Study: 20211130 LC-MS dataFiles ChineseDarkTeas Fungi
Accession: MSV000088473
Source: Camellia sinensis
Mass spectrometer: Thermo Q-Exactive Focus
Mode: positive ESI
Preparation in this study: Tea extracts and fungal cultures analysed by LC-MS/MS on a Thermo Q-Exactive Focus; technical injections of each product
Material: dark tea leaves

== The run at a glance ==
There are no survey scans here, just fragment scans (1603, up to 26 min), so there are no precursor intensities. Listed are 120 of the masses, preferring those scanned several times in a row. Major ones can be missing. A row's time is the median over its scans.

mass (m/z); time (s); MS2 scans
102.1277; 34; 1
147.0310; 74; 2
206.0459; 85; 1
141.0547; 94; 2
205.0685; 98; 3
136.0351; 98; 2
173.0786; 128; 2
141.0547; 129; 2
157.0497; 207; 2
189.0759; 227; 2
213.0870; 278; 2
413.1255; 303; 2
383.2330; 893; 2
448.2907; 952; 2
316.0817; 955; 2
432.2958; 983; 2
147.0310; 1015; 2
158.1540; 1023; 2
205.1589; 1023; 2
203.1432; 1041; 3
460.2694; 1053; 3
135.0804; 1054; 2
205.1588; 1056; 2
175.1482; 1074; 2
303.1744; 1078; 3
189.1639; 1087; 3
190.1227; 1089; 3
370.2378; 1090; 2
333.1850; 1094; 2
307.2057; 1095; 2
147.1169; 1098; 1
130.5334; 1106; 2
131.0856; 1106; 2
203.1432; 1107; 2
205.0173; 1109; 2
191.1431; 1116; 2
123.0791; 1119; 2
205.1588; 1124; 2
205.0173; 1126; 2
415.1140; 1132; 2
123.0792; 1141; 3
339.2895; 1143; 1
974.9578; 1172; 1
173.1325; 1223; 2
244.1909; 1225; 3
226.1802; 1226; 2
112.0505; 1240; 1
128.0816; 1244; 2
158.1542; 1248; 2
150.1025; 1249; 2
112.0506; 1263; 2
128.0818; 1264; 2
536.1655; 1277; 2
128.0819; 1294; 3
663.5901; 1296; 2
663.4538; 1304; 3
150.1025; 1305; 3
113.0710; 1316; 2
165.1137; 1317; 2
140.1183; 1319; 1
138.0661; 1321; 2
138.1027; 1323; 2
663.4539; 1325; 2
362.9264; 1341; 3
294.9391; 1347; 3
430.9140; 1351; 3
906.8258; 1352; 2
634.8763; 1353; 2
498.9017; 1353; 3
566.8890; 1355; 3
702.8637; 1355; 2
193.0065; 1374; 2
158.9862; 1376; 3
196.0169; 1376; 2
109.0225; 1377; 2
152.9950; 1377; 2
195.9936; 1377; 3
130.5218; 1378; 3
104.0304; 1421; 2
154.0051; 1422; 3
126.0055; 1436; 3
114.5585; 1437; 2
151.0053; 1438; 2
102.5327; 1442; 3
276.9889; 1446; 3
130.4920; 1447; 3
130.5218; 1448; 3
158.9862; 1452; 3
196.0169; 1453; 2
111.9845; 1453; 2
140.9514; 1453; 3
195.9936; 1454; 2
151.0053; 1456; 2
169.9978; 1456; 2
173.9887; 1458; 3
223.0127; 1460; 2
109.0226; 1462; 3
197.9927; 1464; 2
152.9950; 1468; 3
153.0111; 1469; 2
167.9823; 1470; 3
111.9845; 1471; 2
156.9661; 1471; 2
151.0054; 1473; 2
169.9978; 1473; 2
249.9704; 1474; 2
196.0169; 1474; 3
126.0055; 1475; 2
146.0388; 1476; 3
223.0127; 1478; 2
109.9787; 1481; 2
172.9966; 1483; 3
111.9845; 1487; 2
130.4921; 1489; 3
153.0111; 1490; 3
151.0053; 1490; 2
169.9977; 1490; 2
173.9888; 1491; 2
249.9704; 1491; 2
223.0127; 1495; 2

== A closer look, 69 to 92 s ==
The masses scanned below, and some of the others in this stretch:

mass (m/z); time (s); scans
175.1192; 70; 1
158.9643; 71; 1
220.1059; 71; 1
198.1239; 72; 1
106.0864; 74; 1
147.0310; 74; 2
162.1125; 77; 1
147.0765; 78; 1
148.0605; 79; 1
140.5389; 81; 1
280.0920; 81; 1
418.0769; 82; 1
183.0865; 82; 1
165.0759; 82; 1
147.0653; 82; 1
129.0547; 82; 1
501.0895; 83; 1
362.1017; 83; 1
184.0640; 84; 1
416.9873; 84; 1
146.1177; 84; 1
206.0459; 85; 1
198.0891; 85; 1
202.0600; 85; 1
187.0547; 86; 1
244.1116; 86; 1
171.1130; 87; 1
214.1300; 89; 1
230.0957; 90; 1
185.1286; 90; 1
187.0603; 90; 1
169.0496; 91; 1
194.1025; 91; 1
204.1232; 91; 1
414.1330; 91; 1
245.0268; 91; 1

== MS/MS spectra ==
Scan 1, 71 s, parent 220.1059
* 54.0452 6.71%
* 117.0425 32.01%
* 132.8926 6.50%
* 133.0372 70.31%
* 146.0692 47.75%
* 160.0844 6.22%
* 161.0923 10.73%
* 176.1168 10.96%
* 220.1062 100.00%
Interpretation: C9H15N3NaO2+; most likely C9H15N3O2 as [M+Na]+. No structure assigned. Likely class: Carboxylic acids and derivatives.
Chance of each structure for C9H15N3O2 [M+Na]+:
  Hercynine, C[N+](C)(C)C(Cc1cnc[nH]1)C(=O)[O-], p=0.35
  2-[ethyl(methyl)amino]-3-(1H-imidazol-5-yl)propanoic acid, CCN(C)C(Cc1cnc[nH]1)C(=O)O, p=0.10
  not listed, p=0.55
Assigned peaks:
  m/z 117.0425 C5H6N2Na+
  m/z 133.0372 C5H6N2NaO+
  m/z 146.0692 C6H9N3Na+
  m/z 160.0844 C7H11N3Na+
  m/z 176.1168 C8H15N3Na+
  m/z 220.1062 C9H15N3NaO2+ precursor

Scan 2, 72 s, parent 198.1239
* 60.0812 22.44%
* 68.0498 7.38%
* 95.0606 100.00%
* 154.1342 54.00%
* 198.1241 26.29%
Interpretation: Appears at about the same time as scan 1, and the two masses fit one molecule, C9H15N3O2, as [M+Na]+ there and [M+H]+ here. Likely Hercynine, C[N+](C)(C)C(Cc1cnc[nH]1)C(=O)[O-] (C9H15N3O2, [M+H]+). Likely class: Carboxylic acids and derivatives.
Chance of each structure for C9H15N3O2 [M+H]+:
  Hercynine, C[N+](C)(C)C(Cc1cnc[nH]1)C(=O)[O-], p=0.71
  not listed, p=0.29
Assigned peaks:
  m/z 60.0812 C3H10N+ protonated trimethylamine
  m/z 68.0498 C4H6N+
  m/z 95.0606 C5H7N2+
  m/z 154.1342 C8H16N3+
  m/z 198.1241 C9H16N3O2+ precursor

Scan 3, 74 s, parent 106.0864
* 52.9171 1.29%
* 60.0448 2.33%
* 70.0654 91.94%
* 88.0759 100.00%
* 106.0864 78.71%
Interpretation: C4H11NO2, seen as [M+H]+; assigned to Diethanolamine, OCCNCCO. Likely class: Organonitrogen compounds.
Chance of each structure for C4H11NO2 [M+H]+:
  Diethanolamine, OCCNCCO, p=0.92
  not listed, p=0.08
Assigned peaks:
  m/z 70.0654 C4H8N+
  m/z 88.0759 C4H10NO+
  m/z 106.0864 C4H12NO2+ precursor

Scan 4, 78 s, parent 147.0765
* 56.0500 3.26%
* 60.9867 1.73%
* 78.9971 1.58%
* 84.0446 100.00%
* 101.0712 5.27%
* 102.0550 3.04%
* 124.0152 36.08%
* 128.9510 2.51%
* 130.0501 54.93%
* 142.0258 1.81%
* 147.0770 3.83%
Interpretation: Level 2: Glutamine | C5H10N2O3 | [M+H]+ | N=C(O)CCC(N)C(=O)O. Belongs to Organic acids and derivatives / Carboxylic acids and derivatives.
Assigned peaks:
  m/z 56.0500 C3H6N+
  m/z 84.0446 C4H6NO+
  m/z 101.0712 C4H9N2O+
  m/z 102.0550 C4H8NO2+
  m/z 130.0501 C5H8NO3+
  m/z 147.0770 C5H11N2O3+ precursor

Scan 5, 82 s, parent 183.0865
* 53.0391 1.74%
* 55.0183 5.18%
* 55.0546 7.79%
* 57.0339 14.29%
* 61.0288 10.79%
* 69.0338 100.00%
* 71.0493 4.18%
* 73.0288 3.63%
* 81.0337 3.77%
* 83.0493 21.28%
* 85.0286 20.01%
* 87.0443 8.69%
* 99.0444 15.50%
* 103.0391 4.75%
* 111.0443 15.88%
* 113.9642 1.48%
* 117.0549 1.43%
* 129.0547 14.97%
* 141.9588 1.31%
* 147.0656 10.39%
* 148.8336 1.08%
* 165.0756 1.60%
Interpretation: Level 3: C6H14O6 | [M+H]+ | Mannitol or isomer | OCC(O)C(O)C(O)C(O)CO. Belongs to Organic oxygen compounds / Organooxygen compounds.
Assigned peaks:
  m/z 53.0391 C4H5+
  m/z 55.0183 C3H3O+
  m/z 55.0546 C4H7+
  m/z 57.0339 C3H5O+
  m/z 61.0288 C2H5O2+
  m/z 69.0338 C4H5O+
  m/z 71.0493 C4H7O+
  m/z 73.0288 C3H5O2+
  m/z 81.0337 C5H5O+
  m/z 83.0493 C5H7O+
  m/z 85.0286 C4H5O2+
  m/z 87.0443 C4H7O2+
  m/z 99.0444 C5H7O2+
  m/z 103.0391 C4H7O3+
  m/z 111.0443 C6H7O2+
  m/z 117.0549 C5H9O3+
  m/z 129.0547 C6H9O3+
  m/z 147.0656 C6H11O4+
  m/z 165.0756 C6H13O5+

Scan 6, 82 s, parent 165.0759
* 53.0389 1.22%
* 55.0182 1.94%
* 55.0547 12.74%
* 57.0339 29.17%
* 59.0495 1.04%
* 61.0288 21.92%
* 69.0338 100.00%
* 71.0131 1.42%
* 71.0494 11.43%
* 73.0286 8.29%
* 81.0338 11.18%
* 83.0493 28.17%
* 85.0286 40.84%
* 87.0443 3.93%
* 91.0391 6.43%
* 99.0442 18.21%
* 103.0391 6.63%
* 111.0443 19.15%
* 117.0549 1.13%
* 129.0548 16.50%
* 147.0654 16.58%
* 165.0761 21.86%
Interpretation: Elutes with scan 5, and the two masses fit one molecule, C6H14O6, as [M+H]+ there and [M+H-H2O]+ here. So this ion is probably C6H13O5+.
Assigned peaks:
  m/z 55.0547 C4H7+
  m/z 57.0339 C3H5O+
  m/z 61.0288 C2H5O2+
  m/z 69.0338 C4H5O+
  m/z 71.0494 C4H7O+
  m/z 73.0286 C3H5O2+
  m/z 81.0338 C5H5O+
  m/z 83.0493 C5H7O+
  m/z 85.0286 C4H5O2+
  m/z 91.0391 C3H7O3+
  m/z 99.0442 C5H7O2+
  m/z 103.0391 C4H7O3+
  m/z 111.0443 C6H7O2+
  m/z 129.0548 C6H9O3+
  m/z 147.0654 C6H11O4+
  m/z 165.0761 C6H13O5+ precursor

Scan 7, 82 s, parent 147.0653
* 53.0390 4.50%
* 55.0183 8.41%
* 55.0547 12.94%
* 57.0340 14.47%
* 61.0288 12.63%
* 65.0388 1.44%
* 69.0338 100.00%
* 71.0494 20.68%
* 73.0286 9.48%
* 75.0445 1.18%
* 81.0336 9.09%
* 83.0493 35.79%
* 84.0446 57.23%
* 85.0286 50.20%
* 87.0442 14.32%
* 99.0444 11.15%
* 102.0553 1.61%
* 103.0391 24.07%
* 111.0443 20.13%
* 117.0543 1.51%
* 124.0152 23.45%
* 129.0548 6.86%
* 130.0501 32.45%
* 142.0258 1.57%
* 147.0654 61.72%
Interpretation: Comes out with scan 5, and together they fit one molecule, C6H14O6, as [M+H]+ there and [M+H-2H2O]+ here. That would make the ion C6H11O4+.
Assigned peaks:
  m/z 53.0390 C4H5+
  m/z 55.0183 C3H3O+
  m/z 55.0547 C4H7+
  m/z 57.0340 C3H5O+
  m/z 61.0288 C2H5O2+
  m/z 69.0338 C4H5O+
  m/z 71.0494 C4H7O+
  m/z 73.0286 C3H5O2+
  m/z 81.0336 C5H5O+
  m/z 83.0493 C5H7O+
  m/z 85.0286 C4H5O2+
  m/z 87.0442 C4H7O2+
  m/z 99.0444 C5H7O2+
  m/z 103.0391 C4H7O3+
  m/z 111.0443 C6H7O2+
  m/z 129.0548 C6H9O3+
  m/z 147.0654 C6H11O4+ precursor

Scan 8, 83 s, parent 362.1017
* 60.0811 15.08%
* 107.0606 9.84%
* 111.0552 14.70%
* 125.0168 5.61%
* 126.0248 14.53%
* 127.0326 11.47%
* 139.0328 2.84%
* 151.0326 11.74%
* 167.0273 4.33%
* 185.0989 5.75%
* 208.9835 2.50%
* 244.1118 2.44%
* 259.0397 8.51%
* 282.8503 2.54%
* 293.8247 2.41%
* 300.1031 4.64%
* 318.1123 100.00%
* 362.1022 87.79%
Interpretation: Mass differences fit CO2 to 318.1123. Formula candidates: C13H20N3O7S+ 0.59. The first would be C13H19N3O7S as [M+H]+. Under C13H20N3O7S+: fragments: 318.1123 C12H20N3O5S+, 259.0397 C9H11N2O5S+, 185.0989 C10H17OS+, 167.0273 C7H7N2OS+, 151.0326 C7H7N2S+, 127.0326 C5H7N2S+, 125.0168 C5H5N2S+, 111.0552 C5H7N2O+, 107.0606 C6H7N2+, 60.0811 C3H10N+.

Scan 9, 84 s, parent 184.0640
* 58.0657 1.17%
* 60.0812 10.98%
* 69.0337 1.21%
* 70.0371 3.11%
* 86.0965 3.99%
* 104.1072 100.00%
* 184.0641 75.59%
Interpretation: The ion is C5H14NO4S+. Likely class: Organic sulfuric acids and derivatives.
Assigned peaks:
  m/z 60.0812 C3H10N+
  m/z 104.1072 C5H14NO+
  m/z 184.0641 C5H14NO4S+ precursor

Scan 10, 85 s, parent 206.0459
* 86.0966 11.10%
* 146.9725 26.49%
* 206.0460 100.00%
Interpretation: Likely choline sulfate, C[N+](C)(C)CCOS(=O)(=O)[O-] (C5H13NO4S, [M+Na]+). Likely class: Organic sulfuric acids and derivatives.
Chance of each structure for C5H13NO4S [M+Na]+:
  choline sulfate, C[N+](C)(C)CCOS(=O)(=O)[O-], p=0.80
  not listed, p=0.20
Assigned peaks:
  m/z 86.0966 C5H12N+
  m/z 146.9725 C2H4NaO4S+
  m/z 206.0460 C5H13NNaO4S+ precursor

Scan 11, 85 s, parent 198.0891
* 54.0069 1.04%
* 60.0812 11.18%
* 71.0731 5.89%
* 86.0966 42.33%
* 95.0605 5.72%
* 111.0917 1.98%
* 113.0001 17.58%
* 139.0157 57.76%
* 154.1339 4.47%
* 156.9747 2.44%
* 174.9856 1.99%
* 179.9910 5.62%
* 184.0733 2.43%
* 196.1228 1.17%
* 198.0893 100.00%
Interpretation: The ion is C6H17NO4P+.
Assigned peaks:
  m/z 60.0812 C3H10N+
  m/z 86.0966 C5H12N+
  m/z 113.0001 CH6O4P+
  m/z 139.0157 C3H8O4P+
  m/z 184.0733 C5H15NO4P+
  m/z 198.0893 C6H17NO4P+ precursor

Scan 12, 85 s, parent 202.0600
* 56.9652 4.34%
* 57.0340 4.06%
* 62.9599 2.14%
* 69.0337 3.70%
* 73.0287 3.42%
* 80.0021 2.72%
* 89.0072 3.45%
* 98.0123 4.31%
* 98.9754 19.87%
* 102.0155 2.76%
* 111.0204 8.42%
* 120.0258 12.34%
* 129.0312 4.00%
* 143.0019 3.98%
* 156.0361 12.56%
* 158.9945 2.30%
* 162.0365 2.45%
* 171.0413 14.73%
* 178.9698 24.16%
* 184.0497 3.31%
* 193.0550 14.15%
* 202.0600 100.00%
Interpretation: Mass differences fit H2O to 184.0497. Small ions: 73.0287 C3H5O2+, 69.0337 C4H5O+, 57.0340 C3H5O+.

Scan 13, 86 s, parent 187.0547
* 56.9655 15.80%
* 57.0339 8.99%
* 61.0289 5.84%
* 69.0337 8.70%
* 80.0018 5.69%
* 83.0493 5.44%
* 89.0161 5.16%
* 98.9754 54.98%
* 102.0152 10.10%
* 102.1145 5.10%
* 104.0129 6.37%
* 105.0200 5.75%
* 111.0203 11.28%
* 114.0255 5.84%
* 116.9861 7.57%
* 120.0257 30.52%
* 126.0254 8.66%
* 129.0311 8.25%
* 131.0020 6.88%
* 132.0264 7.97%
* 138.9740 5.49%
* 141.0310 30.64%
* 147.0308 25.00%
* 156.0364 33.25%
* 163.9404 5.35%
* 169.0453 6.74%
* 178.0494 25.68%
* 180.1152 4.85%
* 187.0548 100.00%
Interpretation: Mass differences fit H2O to 169.0453. Small ions: 83.0493 C5H7O+, 69.0337 C4H5O+, 61.0289 C2H5O2+, 57.0339 C3H5O+.

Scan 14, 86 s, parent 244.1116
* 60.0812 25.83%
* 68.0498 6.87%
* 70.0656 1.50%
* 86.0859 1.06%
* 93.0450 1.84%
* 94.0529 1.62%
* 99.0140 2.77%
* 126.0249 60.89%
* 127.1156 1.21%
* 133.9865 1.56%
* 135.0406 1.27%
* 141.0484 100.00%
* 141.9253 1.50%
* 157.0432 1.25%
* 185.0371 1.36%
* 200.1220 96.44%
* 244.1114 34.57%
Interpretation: Likely S-methyl-ergothioneine, CSc1ncc(CC(C(=O)[O-])[N+](C)(C)C)[nH]1 (C10H17N3O2S, [M+H]+). Likely class: Carboxylic acids and derivatives.
Chance of each structure for C10H17N3O2S [M+H]+:
  S-methyl-ergothioneine, CSc1ncc(CC(C(=O)[O-])[N+](C)(C)C)[nH]1, p=0.80
  not listed, p=0.20
Assigned peaks:
  m/z 60.0812 C3H10N+ protonated trimethylamine
  m/z 68.0498 C4H6N+
  m/z 126.0249 C5H6N2S+•
  m/z 141.0484 C6H9N2S+
  m/z 200.1220 C9H18N3S+
  m/z 244.1114 C10H18N3O2S+ precursor

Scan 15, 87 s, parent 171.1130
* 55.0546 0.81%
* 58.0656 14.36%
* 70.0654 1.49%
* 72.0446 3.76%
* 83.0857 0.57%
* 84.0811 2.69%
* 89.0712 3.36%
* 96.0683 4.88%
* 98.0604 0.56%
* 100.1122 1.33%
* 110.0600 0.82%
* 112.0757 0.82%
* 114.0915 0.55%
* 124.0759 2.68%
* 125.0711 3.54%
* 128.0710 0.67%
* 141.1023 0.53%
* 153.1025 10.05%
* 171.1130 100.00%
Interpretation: The ion is C8H15N2O2+.
Assigned peaks:
  m/z 55.0546 C4H7+
  m/z 58.0656 C3H8N+
  m/z 70.0654 C4H8N+
  m/z 72.0446 C3H6NO+
  m/z 84.0811 C5H10N+
  m/z 89.0712 C3H9N2O+
  m/z 100.1122 C6H14N+
  m/z 110.0600 C6H8NO+
  m/z 112.0757 C6H10NO+
  m/z 124.0759 C7H10NO+
  m/z 125.0711 C6H9N2O+
  m/z 128.0710 C6H10NO2+
  m/z 153.1025 C8H13N2O+
  m/z 171.1130 C8H15N2O2+ precursor

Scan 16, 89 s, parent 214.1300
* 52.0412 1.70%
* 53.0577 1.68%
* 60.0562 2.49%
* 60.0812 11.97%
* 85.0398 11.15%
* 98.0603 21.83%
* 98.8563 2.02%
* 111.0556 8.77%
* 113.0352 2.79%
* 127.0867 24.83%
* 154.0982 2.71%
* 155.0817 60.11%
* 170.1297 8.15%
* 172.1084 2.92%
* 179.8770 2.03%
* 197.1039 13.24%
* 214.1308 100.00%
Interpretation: C8H16N5O2+; most likely C8H15N5O2 as [M+H]+. No structure assigned. Likely class: Carboxylic acids and derivatives.
Chance of each structure for C8H15N5O2 [M+H]+:
  2-[3-[(2S)-3,6-dioxopiperazin-2-yl]propyl]guanidine, NC(N)=NCCCC1NC(=O)CNC1=O, p=0.46
  not listed, p=0.54
Assigned peaks:
  m/z 60.0812 C3H10N+
  m/z 85.0398 C3H5N2O+
  m/z 98.0603 C5H8NO+
  m/z 111.0556 C5H7N2O+
  m/z 113.0352 C4H5N2O2+
  m/z 127.0867 C6H11N2O+
  m/z 154.0982 C7H12N3O+
  m/z 155.0817 C7H11N2O2+
  m/z 172.1084 C7H14N3O2+
  m/z 197.1039 C8H13N4O2+
  m/z 214.1308 C8H16N5O2+ precursor

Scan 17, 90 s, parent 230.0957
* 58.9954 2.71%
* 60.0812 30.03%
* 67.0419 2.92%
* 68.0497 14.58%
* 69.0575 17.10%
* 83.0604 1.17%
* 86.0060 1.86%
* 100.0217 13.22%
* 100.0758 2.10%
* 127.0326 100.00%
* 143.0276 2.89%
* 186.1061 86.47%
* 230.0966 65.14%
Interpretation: Putatively Ergothioneine (C9H15N3O2S, [M+H]+): C[N+](C)(C)C(Cc1c[nH]c(=S)[nH]1)C(=O)[O-]. Belongs to Organic acids and derivatives > Carboxylic acids and derivatives.
Assigned peaks:
  m/z 60.0812 C3H10N+ protonated trimethylamine
  m/z 68.0497 C4H6N+
  m/z 83.0604 C4H7N2+
  m/z 86.0060 C3H4NS+
  m/z 100.0217 C4H6NS+
  m/z 127.0326 C5H7N2S+
  m/z 143.0276 C5H7N2OS+
  m/z 186.1061 C8H16N3S+
  m/z 230.0966 C9H16N3O2S+ precursor

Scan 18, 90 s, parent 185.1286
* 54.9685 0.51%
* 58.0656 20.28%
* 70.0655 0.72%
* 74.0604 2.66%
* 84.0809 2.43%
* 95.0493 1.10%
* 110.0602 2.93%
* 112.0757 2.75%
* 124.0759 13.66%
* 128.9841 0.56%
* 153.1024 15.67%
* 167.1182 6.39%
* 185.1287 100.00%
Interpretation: The ion is C9H17N2O2+.
Assigned peaks:
  m/z 58.0656 C3H8N+
  m/z 74.0604 C3H8NO+
  m/z 84.0809 C5H10N+
  m/z 95.0493 C6H7O+
  m/z 110.0602 C6H8NO+
  m/z 112.0757 C6H10NO+
  m/z 124.0759 C7H10NO+
  m/z 153.1024 C8H13N2O+
  m/z 167.1182 C9H15N2O+
  m/z 185.1287 C9H17N2O2+ precursor

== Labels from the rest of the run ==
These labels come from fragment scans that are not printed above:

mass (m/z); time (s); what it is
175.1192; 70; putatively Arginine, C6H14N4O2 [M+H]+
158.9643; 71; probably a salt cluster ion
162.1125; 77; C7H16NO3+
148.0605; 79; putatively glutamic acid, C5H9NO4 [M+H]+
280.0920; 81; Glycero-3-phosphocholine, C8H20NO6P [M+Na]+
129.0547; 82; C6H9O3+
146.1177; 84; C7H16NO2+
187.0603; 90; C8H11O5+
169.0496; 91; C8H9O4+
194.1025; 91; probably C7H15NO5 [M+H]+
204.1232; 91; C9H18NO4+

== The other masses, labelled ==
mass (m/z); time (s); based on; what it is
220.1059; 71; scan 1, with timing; probably [M+Na]+ of the molecule that gives 198.1239 (likely Hercynine)
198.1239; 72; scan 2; likely Hercynine, C9H15N3O2 [M+H]+
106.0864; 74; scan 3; Diethanolamine, C4H11NO2 [M+H]+, usually a lab contaminant
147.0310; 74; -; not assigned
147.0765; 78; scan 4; putatively Glutamine, C5H10N2O3 [M+H]+
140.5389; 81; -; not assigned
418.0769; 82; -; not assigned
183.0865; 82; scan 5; tentatively Mannitol or an isomer, C6H14O6 [M+H]+
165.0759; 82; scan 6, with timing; probably [M+H-H2O]+ of the molecule that gives 183.0865 (tentatively Mannitol or an isomer)
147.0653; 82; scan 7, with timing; probably [M+H-2H2O]+ of the molecule that gives 183.0865 (tentatively Mannitol or an isomer)
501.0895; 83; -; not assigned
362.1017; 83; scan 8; not assigned
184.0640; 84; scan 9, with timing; probably [M+H]+ of the molecule that gives 206.0459 (likely choline sulfate)
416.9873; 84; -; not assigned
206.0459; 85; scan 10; likely choline sulfate, C5H13NO4S [M+Na]+
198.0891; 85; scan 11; C6H17NO4P+
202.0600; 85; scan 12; not assigned
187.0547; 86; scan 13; not assigned
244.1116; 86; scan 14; likely S-methyl-ergothioneine, C10H17N3O2S [M+H]+
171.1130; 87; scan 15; C8H15N2O2+
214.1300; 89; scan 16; probably C8H15N5O2 [M+H]+
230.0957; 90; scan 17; putatively Ergothioneine, C9H15N3O2S [M+H]+
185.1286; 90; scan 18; C9H17N2O2+
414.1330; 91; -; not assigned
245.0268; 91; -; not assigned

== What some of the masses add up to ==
- At 72 s, 2 masses probably come from one molecule, likely Hercynine (C9H15N3O2): 198.1239 [M+H]+ and 220.1059 [M+Na]+.
- At 82 s, 3 masses probably come from one molecule, tentatively Mannitol or an isomer (C6H14O6): 183.0865 [M+H]+, 165.0759 [M+H-H2O]+ and 147.0653 [M+H-2H2O]+.
- At 85 s, 2 masses probably come from one molecule, likely choline sulfate (C5H13NO4S): 206.0459 [M+Na]+ and 184.0640 [M+H]+.